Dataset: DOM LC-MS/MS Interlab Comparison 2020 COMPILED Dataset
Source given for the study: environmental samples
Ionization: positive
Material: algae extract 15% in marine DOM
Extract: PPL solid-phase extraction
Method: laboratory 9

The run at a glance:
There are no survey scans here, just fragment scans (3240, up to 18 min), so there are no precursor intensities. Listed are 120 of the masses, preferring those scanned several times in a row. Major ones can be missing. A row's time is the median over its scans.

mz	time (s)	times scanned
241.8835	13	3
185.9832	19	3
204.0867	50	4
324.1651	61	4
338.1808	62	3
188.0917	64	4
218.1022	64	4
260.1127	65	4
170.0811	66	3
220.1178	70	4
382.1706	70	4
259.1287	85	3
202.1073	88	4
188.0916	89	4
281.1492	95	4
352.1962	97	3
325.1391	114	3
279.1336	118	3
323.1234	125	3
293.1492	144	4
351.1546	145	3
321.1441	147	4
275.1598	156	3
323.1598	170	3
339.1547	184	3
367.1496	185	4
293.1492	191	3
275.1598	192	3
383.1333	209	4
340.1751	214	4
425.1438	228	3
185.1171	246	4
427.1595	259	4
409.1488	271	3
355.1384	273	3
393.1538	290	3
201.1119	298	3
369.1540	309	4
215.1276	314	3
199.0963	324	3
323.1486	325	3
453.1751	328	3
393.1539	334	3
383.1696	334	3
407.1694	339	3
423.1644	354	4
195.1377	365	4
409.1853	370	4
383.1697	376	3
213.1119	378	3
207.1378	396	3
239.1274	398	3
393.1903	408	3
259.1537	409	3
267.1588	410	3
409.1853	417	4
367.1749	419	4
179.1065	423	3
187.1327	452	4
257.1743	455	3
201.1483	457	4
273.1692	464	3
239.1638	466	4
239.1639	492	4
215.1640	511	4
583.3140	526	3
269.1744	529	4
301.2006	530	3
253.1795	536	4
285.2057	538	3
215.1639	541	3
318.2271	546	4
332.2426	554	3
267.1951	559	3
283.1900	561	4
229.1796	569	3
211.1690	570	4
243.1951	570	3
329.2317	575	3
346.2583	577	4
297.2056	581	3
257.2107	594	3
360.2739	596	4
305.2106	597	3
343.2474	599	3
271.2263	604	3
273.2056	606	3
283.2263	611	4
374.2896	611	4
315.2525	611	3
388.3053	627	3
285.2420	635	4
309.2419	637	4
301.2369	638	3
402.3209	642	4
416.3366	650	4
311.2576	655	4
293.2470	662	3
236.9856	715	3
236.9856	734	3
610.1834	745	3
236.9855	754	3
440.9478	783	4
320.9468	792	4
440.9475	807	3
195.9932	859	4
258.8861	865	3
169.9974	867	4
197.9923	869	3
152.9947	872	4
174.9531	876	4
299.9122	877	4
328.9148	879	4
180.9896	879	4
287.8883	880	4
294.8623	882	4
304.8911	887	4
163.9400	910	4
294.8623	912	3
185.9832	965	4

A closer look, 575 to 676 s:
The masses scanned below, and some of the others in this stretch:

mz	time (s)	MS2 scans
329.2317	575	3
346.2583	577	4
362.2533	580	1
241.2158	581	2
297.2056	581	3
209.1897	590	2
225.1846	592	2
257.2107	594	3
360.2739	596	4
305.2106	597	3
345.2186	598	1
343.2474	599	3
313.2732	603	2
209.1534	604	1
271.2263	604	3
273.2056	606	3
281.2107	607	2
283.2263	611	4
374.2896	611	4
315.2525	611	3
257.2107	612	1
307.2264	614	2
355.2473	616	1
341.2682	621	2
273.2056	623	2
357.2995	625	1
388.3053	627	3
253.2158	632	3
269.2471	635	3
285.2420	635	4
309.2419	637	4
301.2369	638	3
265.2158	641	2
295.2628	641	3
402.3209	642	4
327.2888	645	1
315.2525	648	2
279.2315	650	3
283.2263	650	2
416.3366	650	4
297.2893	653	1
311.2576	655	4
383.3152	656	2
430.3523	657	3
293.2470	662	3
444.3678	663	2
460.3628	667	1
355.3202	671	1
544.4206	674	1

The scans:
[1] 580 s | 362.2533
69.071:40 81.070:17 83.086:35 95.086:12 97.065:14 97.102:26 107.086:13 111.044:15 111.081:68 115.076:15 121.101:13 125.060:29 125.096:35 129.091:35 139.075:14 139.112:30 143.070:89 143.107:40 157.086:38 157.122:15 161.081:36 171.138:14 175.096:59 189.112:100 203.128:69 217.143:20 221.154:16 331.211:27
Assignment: C18H36NO6+; most likely C18H32O6 as [M+NH4]+. No structure assigned. (p = 0.73). Class: Fatty Acyls.
Annotated peaks: 69.071 C5H9+; 81.070 C6H9+; 83.086 C6H11+; 95.086 C7H11+; 97.065 C6H9O+; 97.102 C7H13+; 107.086 C8H11+; 111.044 C6H7O2+; 111.081 C7H11O+; 115.076 C6H11O2+; 121.101 C9H13+; 125.060 C7H9O2+; 125.096 C8H13O+; 129.091 C7H13O2+; 139.075 C8H11O2+; 139.112 C9H15O+; 143.070 C7H11O3+; 143.107 C8H15O2+; 157.086 C8H13O3+; 157.122 C9H17O2+; 161.081 C7H13O4+; 171.138 C10H19O2+; 175.096 C8H15O4+; 189.112 C9H17O4+; 203.128 C10H19O4+; 217.143 C11H21O4+

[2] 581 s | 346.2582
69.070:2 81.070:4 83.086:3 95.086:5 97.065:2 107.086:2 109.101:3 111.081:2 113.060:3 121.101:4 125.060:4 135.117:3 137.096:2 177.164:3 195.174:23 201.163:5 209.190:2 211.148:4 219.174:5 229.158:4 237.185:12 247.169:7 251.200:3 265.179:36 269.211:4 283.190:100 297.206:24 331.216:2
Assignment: C18H36NO5+; most likely C18H32O5 as [M+NH4]+. No structure assigned.

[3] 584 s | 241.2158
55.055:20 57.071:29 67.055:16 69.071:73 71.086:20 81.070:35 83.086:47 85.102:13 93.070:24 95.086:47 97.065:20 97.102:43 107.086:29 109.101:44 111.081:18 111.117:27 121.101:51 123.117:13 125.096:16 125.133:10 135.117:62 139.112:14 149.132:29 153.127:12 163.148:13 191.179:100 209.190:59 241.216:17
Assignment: C15H29O2+; most likely C15H28O2 as [M+H]+. No structure assigned. (p = 0.77). Class: Fatty Acyls.
Annotated peaks: 55.055 C4H7+; 57.071 C4H9+; 67.055 C5H7+; 69.071 C5H9+; 71.086 C5H11+; 81.070 C6H9+; 83.086 C6H11+; 85.102 C6H13+; 93.070 C7H9+; 95.086 C7H11+; 97.065 C6H9O+; 97.102 C7H13+; 107.086 C8H11+; 109.101 C8H13+; 111.081 C7H11O+; 111.117 C8H15+; 121.101 C9H13+; 123.117 C9H15+; 125.096 C8H13O+; 125.133 C9H17+; 139.112 C9H15O+; 153.127 C10H17O+ (loss of C5H12O); 163.148 C12H19+; 191.179 C14H23+; 209.190 C14H25O+ (loss of CH4O); 241.216 C15H29O2+ precursor

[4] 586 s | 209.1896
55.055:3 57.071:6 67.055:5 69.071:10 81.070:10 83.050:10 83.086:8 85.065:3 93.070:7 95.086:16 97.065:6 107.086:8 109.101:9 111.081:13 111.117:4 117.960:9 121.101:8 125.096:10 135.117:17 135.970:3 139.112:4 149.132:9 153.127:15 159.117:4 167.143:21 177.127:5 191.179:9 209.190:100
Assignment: Composition C14H25O+; not identified further. (p = 1.00).
Annotated peaks: 55.055 C4H7+; 57.071 C4H9+; 67.055 C5H7+; 69.071 C5H9+; 81.070 C6H9+; 83.050 C5H7O+; 83.086 C6H11+; 85.065 C5H9O+; 93.070 C7H9+; 95.086 C7H11+; 97.065 C6H9O+; 107.086 C8H11+; 109.101 C8H13+; 111.081 C7H11O+ (loss of C7H14); 111.117 C8H15+ (loss of C6H10O); 121.101 C9H13+ (loss of C5H12O); 125.096 C8H13O+ (loss of C6H12); 135.117 C10H15+ (loss of C4H10O); 139.112 C9H15O+ (loss of C5H10); 149.132 C11H17+ (loss of C3H8O); 153.127 C10H17O+ (loss of C4H8); 167.143 C11H19O+ (loss of C3H6); 191.179 C14H23+ (loss of H2O); 209.190 C14H25O+ precursor

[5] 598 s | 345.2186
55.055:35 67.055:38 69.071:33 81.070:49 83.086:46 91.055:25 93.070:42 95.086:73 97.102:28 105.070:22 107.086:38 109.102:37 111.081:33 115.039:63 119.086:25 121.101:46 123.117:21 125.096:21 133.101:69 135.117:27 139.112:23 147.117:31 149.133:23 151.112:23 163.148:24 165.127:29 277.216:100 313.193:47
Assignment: Losses from the precursor: CH4O to 313.193. By mass alone: 165.127 C11H17O+, 151.112 C10H15O+, 149.133 C11H17+, 147.117 C11H15+, 139.112 C9H15O+, 135.117 C10H15+, 133.101 C10H13+, 125.096 C8H13O+, 123.117 C9H15+, 121.101 C9H13+, 119.086 C9H11+, 115.039 C5H7O3+, 111.081 C7H11O+, 109.102 C8H13+, 107.086 C8H11+, 105.070 C8H9+, 97.102 C7H13+, 95.086 C7H11+, 93.070 C7H9+, 91.055 C7H7+, 83.086 C6H11+, 81.070 C6H9+. Often a marker: 91.055 (benzyl or tropylium); isomers are possible. Formula candidates: C18H34O4P+, score 0.15.

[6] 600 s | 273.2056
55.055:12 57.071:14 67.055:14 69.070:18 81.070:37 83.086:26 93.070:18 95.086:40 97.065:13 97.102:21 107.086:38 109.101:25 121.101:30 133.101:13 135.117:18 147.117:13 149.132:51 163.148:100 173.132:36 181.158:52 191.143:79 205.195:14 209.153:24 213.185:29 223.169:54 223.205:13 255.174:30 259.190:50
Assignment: C15H29O4+; most likely C15H28O4 as [M+H]+. No structure assigned. (p = 0.99). Class: Fatty Acyls.
Annotated peaks: 55.055 C4H7+; 57.071 C4H9+; 67.055 C5H7+; 69.070 C5H9+; 81.070 C6H9+; 83.086 C6H11+; 93.070 C7H9+; 95.086 C7H11+; 97.065 C6H9O+; 97.102 C7H13+; 107.086 C8H11+; 109.101 C8H13+; 121.101 C9H13+; 133.101 C10H13+; 135.117 C10H15+; 147.117 C11H15+; 149.132 C11H17+; 163.148 C12H19+; 173.132 C13H17+; 181.158 C12H21O+ (loss of C3H8O3); 191.143 C13H19O+; 209.153 C13H21O2+; 213.185 C13H25O2+ (loss of C2H4O2); 223.169 C14H23O2+; 259.190 C14H27O4+ (loss of CH2)

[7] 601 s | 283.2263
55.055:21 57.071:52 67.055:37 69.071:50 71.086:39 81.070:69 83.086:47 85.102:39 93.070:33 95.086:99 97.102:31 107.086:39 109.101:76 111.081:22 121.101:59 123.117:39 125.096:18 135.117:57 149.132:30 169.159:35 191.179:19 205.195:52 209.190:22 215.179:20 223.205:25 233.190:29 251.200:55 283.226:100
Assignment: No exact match. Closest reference: MG 16:1 ([M+H-H2O]+ 311.2581), shifted by -28.0313 (-C2H4). 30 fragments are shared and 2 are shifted. Ion formula C17H31O3+. Treat the relationship as a lead only.
Annotated peaks: 55.055 C4H7+; 57.071 C4H9+; 67.055 C5H7+; 69.071 C5H9+; 71.086 C5H11+; 81.070 C6H9+; 83.086 C6H11+; 85.102 C6H13+; 93.070 C7H9+; 95.086 C7H11+; 97.102 C7H13+; 107.086 C8H11+; 109.101 C8H13+; 111.081 C7H11O+; 121.101 C9H13+; 123.117 C9H15+; 125.096 C8H13O+; 135.117 C10H15+; 149.132 C11H17+; 191.179 C14H23+ (loss of C3H8O3); 209.190 C14H25O+ (loss of C3H6O2); 283.226 C17H31O3+ precursor

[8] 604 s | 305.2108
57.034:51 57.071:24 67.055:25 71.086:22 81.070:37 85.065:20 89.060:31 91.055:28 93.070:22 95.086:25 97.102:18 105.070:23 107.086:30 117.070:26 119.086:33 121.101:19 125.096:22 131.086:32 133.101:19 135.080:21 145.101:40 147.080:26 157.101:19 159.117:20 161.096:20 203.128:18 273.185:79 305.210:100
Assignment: Composition C19H29O3+; not identified further. (p = 1.00).
Annotated peaks: 57.034 C3H5O+; 57.071 C4H9+; 67.055 C5H7+; 71.086 C5H11+; 81.070 C6H9+; 85.065 C5H9O+; 91.055 C7H7+; 93.070 C7H9+; 95.086 C7H11+; 97.102 C7H13+; 105.070 C8H9+; 107.086 C8H11+; 117.070 C9H9+; 119.086 C9H11+; 121.101 C9H13+; 125.096 C8H13O+; 131.086 C10H11+; 133.101 C10H13+; 135.080 C9H11O+; 145.101 C11H13+; 147.080 C10H11O+; 157.101 C12H13+; 159.117 C12H15+; 161.096 C11H13O+; 273.185 C18H25O2+ (loss of CH4O); 305.210 C19H29O3+ precursor

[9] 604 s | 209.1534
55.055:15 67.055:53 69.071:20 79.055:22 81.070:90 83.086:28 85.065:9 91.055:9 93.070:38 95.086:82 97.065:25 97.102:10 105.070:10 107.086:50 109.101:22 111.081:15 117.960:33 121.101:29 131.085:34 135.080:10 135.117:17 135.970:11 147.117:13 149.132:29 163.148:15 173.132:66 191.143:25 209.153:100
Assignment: Composition C13H21O2+; not identified further. May be an in-source fragment. (p = 1.00).
Annotated peaks: 55.055 C4H7+; 67.055 C5H7+; 69.071 C5H9+; 79.055 C6H7+; 81.070 C6H9+; 83.086 C6H11+; 85.065 C5H9O+; 91.055 C7H7+; 93.070 C7H9+; 95.086 C7H11+; 97.065 C6H9O+; 97.102 C7H13+; 105.070 C8H9+; 107.086 C8H11+; 109.101 C8H13+; 111.081 C7H11O+ (loss of C6H10O); 121.101 C9H13+ (loss of C4H8O2); 131.085 C10H11+; 135.080 C9H11O+ (loss of C4H10O); 135.117 C10H15+ (loss of C3H6O2); 147.117 C11H15+ (loss of C2H6O2); 149.132 C11H17+ (loss of C2H4O2); 163.148 C12H19+ (loss of CH2O2); 173.132 C13H17+ (loss of 2 H2O); 191.143 C13H19O+ (loss of H2O); 209.153 C13H21O2+ precursor

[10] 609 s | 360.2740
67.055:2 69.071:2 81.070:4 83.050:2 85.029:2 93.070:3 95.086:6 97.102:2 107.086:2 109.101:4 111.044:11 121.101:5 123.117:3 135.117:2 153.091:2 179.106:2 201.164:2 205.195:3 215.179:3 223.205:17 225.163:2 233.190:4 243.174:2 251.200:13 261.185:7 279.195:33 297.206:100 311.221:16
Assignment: C19H38NO5+; most likely C19H34O5 as [M+NH4]+. No structure assigned. (p = 0.95).
Annotated peaks: 95.086 C7H11+; 109.101 C8H13+; 111.044 C6H7O2+; 121.101 C9H13+; 223.205 C15H27O+; 233.190 C16H25O+; 251.200 C16H27O2+; 261.185 C17H25O2+; 279.195 C17H27O3+; 297.206 C17H29O4+

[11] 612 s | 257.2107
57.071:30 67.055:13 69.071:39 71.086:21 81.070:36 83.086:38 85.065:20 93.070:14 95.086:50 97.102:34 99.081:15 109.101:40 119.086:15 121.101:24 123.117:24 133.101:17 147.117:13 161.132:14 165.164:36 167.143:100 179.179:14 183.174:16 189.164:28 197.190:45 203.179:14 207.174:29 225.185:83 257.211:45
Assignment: C15H29O3+; most likely C15H28O3 as [M+H]+. No structure assigned. (p = 0.82).
Annotated peaks: 57.071 C4H9+; 67.055 C5H7+; 69.071 C5H9+; 71.086 C5H11+; 81.070 C6H9+; 83.086 C6H11+; 85.065 C5H9O+; 93.070 C7H9+; 95.086 C7H11+; 97.102 C7H13+; 99.081 C6H11O+; 109.101 C8H13+; 119.086 C9H11+; 121.101 C9H13+; 123.117 C9H15+; 133.101 C10H13+; 161.132 C12H17+; 165.164 C12H21+ (loss of C3H8O3); 167.143 C11H19O+ (loss of C4H10O2); 179.179 C13H23+ (loss of C2H6O3); 183.174 C12H23O+ (loss of C3H6O2); 189.164 C14H21+; 197.190 C13H25O+ (loss of C2H4O2); 203.179 C15H23+ (loss of 3 H2O); 207.174 C14H23O+; 225.185 C14H25O2+ (loss of CH4O); 257.211 C15H29O3+ precursor

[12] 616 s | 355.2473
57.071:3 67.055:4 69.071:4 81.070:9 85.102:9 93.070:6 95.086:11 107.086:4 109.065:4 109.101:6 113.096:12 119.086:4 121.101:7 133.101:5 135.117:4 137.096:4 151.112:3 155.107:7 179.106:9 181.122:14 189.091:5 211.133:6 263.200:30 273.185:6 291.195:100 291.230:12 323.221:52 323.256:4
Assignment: C20H35O5+; most likely C20H34O5 as [M+H]+. No structure assigned.

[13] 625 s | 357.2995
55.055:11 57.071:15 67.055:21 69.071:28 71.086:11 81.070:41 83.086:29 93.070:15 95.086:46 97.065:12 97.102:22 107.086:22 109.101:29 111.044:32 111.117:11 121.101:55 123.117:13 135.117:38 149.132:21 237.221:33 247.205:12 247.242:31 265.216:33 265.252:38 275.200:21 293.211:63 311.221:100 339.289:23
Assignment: Composition C21H41O4+; not identified further. (p = 1.00). Class: Glycerolipids.
Annotated peaks: 55.055 C4H7+; 57.071 C4H9+; 67.055 C5H7+; 69.071 C5H9+; 71.086 C5H11+; 81.070 C6H9+; 83.086 C6H11+; 93.070 C7H9+; 95.086 C7H11+; 97.065 C6H9O+; 97.102 C7H13+; 107.086 C8H11+; 109.101 C8H13+; 111.044 C6H7O2+; 111.117 C8H15+; 121.101 C9H13+; 123.117 C9H15+; 135.117 C10H15+; 149.132 C11H17+; 237.221 C16H29O+; 247.242 C18H31+; 265.252 C18H33O+ (loss of C3H8O3)

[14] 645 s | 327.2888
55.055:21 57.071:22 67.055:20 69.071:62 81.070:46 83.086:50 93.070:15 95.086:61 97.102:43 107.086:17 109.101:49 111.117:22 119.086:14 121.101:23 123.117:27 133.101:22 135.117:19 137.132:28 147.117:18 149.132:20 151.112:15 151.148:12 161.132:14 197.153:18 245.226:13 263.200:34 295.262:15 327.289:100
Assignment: C20H39O3+; most likely C20H38O3 as [M+H]+. No structure assigned. (p = 0.80).
Annotated peaks: 55.055 C4H7+; 57.071 C4H9+; 67.055 C5H7+; 69.071 C5H9+; 81.070 C6H9+; 83.086 C6H11+; 93.070 C7H9+; 95.086 C7H11+; 97.102 C7H13+; 107.086 C8H11+; 109.101 C8H13+; 111.117 C8H15+; 119.086 C9H11+; 121.101 C9H13+; 123.117 C9H15+; 133.101 C10H13+; 135.117 C10H15+; 137.132 C10H17+; 147.117 C11H15+; 149.132 C11H17+; 151.112 C10H15O+; 151.148 C11H19+; 161.132 C12H17+; 197.153 C12H21O2+; 245.226 C18H29+; 327.289 C20H39O3+ precursor

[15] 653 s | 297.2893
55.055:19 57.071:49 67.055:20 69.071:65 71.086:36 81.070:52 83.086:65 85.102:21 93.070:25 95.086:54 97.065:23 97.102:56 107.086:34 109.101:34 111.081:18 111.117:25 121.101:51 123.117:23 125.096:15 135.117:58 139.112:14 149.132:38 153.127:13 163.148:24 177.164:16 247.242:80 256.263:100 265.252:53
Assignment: Tentative composition C18H37N2O+. This ion alone may not settle the call. (p = 0.71).
Annotated peaks: 55.055 C4H7+; 57.071 C4H9+; 67.055 C5H7+; 69.071 C5H9+; 71.086 C5H11+; 81.070 C6H9+; 83.086 C6H11+; 85.102 C6H13+; 93.070 C7H9+; 95.086 C7H11+; 97.065 C6H9O+; 97.102 C7H13+; 107.086 C8H11+; 109.101 C8H13+; 111.081 C7H11O+; 111.117 C8H15+; 121.101 C9H13+; 123.117 C9H15+; 125.096 C8H13O+; 135.117 C10H15+; 139.112 C9H15O+; 149.132 C11H17+; 153.127 C10H17O+; 163.148 C12H19+; 256.263 C16H34NO+ (loss of C2H3N)

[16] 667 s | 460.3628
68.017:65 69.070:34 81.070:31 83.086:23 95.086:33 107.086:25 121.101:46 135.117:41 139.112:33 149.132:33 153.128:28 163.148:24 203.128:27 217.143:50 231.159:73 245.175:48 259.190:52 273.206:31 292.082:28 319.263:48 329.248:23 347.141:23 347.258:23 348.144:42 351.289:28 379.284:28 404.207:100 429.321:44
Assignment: C25H50NO6+; most likely C25H46O6 as [M+NH4]+. No structure assigned. (p = 0.88).
Annotated peaks: 69.070 C5H9+; 81.070 C6H9+; 83.086 C6H11+; 95.086 C7H11+; 107.086 C8H11+; 121.101 C9H13+; 135.117 C10H15+; 139.112 C9H15O+; 149.132 C11H17+; 153.128 C10H17O+; 163.148 C12H19+; 203.128 C10H19O4+; 217.143 C11H21O4+; 231.159 C12H23O4+; 245.175 C13H25O4+; 259.190 C14H27O4+; 273.206 C15H29O4+; 329.248 C22H33O2+; 347.258 C22H35O3+; 351.289 C22H39O3+; 429.321 C24H45O6+ (loss of CH5N)

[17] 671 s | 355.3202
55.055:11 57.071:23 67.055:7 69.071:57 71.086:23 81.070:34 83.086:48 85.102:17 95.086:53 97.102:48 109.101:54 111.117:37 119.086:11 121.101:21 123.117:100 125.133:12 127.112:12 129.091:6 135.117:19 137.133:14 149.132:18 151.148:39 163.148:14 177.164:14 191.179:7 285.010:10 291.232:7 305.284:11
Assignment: C22H43O3+; most likely C22H42O3 as [M+H]+. No structure assigned. (p = 0.86).
Annotated peaks: 55.055 C4H7+; 57.071 C4H9+; 67.055 C5H7+; 69.071 C5H9+; 71.086 C5H11+; 81.070 C6H9+; 83.086 C6H11+; 85.102 C6H13+; 95.086 C7H11+; 97.102 C7H13+; 109.101 C8H13+; 111.117 C8H15+; 119.086 C9H11+; 121.101 C9H13+; 123.117 C9H15+; 125.133 C9H17+; 127.112 C8H15O+; 129.091 C7H13O2+; 135.117 C10H15+; 137.133 C10H17+; 149.132 C11H17+; 151.148 C11H19+; 163.148 C12H19+; 177.164 C13H21+; 191.179 C14H23+; 305.284 C21H37O+

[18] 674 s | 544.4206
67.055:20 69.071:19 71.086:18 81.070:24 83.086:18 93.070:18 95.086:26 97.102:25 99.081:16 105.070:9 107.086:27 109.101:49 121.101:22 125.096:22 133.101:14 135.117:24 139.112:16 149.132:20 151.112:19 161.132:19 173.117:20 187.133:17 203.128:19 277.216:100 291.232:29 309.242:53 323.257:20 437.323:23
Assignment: Tentative composition C30H58NO7+. (p = 0.72).
Annotated peaks: 67.055 C5H7+; 69.071 C5H9+; 71.086 C5H11+; 81.070 C6H9+; 83.086 C6H11+; 93.070 C7H9+; 95.086 C7H11+; 97.102 C7H13+; 99.081 C6H11O+; 105.070 C8H9+; 107.086 C8H11+; 109.101 C8H13+; 121.101 C9H13+; 125.096 C8H13O+; 133.101 C10H13+; 135.117 C10H15+; 139.112 C9H15O+; 149.132 C11H17+; 151.112 C10H15O+; 161.132 C12H17+; 173.117 C9H17O3+; 187.133 C10H19O3+; 203.128 C10H19O4+; 277.216 C18H29O2+; 291.232 C19H31O2+

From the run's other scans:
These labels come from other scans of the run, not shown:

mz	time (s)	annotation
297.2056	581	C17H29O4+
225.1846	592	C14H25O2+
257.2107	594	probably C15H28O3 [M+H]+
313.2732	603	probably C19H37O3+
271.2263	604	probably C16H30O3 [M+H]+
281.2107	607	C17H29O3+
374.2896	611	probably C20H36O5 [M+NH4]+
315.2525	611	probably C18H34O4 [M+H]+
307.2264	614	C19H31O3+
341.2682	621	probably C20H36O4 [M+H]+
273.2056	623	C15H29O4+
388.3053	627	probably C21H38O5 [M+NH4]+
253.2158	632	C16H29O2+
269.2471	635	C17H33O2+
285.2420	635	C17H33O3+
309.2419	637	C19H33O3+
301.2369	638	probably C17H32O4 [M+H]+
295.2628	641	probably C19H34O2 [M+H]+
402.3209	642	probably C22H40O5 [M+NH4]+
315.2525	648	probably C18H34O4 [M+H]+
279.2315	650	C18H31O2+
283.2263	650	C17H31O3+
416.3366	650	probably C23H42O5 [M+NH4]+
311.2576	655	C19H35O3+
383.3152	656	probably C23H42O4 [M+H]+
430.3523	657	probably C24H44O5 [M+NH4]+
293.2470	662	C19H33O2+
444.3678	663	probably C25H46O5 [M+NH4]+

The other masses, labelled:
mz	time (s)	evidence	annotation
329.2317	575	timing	probably [M+H]+ of the molecule that gives 346.2583 (C18H32O5)
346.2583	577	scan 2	probably C18H32O5 [M+NH4]+
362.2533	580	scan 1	probably C18H32O6 [M+NH4]+
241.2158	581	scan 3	probably C15H28O2 [M+H]+
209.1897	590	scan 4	C14H25O+
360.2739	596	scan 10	probably C19H34O5 [M+NH4]+
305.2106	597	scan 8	C19H29O3+
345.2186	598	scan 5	unknown
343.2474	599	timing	probably [M+H]+ of the molecule that gives 360.2739 (C19H34O5)
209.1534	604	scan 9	C13H21O2+
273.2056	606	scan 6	probably C15H28O4 [M+H]+
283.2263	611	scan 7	C17H31O3+
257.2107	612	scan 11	probably C15H28O3 [M+H]+
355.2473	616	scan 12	probably C20H34O5 [M+H]+
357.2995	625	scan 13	C21H41O4+
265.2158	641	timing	probably [M+H-2H2O]+ of the molecule that gives 301.2369 (C17H32O4)
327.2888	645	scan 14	probably C20H38O3 [M+H]+
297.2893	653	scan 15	tentatively C18H37N2O+
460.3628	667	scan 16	probably C25H46O6 [M+NH4]+
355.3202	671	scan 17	probably C22H42O3 [M+H]+
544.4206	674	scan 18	tentatively C30H58NO7+

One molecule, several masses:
- At 577 s, 2 masses probably come from one molecule, C18H32O5: 346.2583 [M+NH4]+ and 329.2317 [M+H]+.
- At 596 s, 2 masses probably come from one molecule, C19H34O5: 360.2739 [M+NH4]+ and 343.2474 [M+H]+.
- At 638 s, 2 masses probably come from one molecule, C17H32O4: 301.2369 [M+H]+ and 265.2158 [M+H-2H2O]+.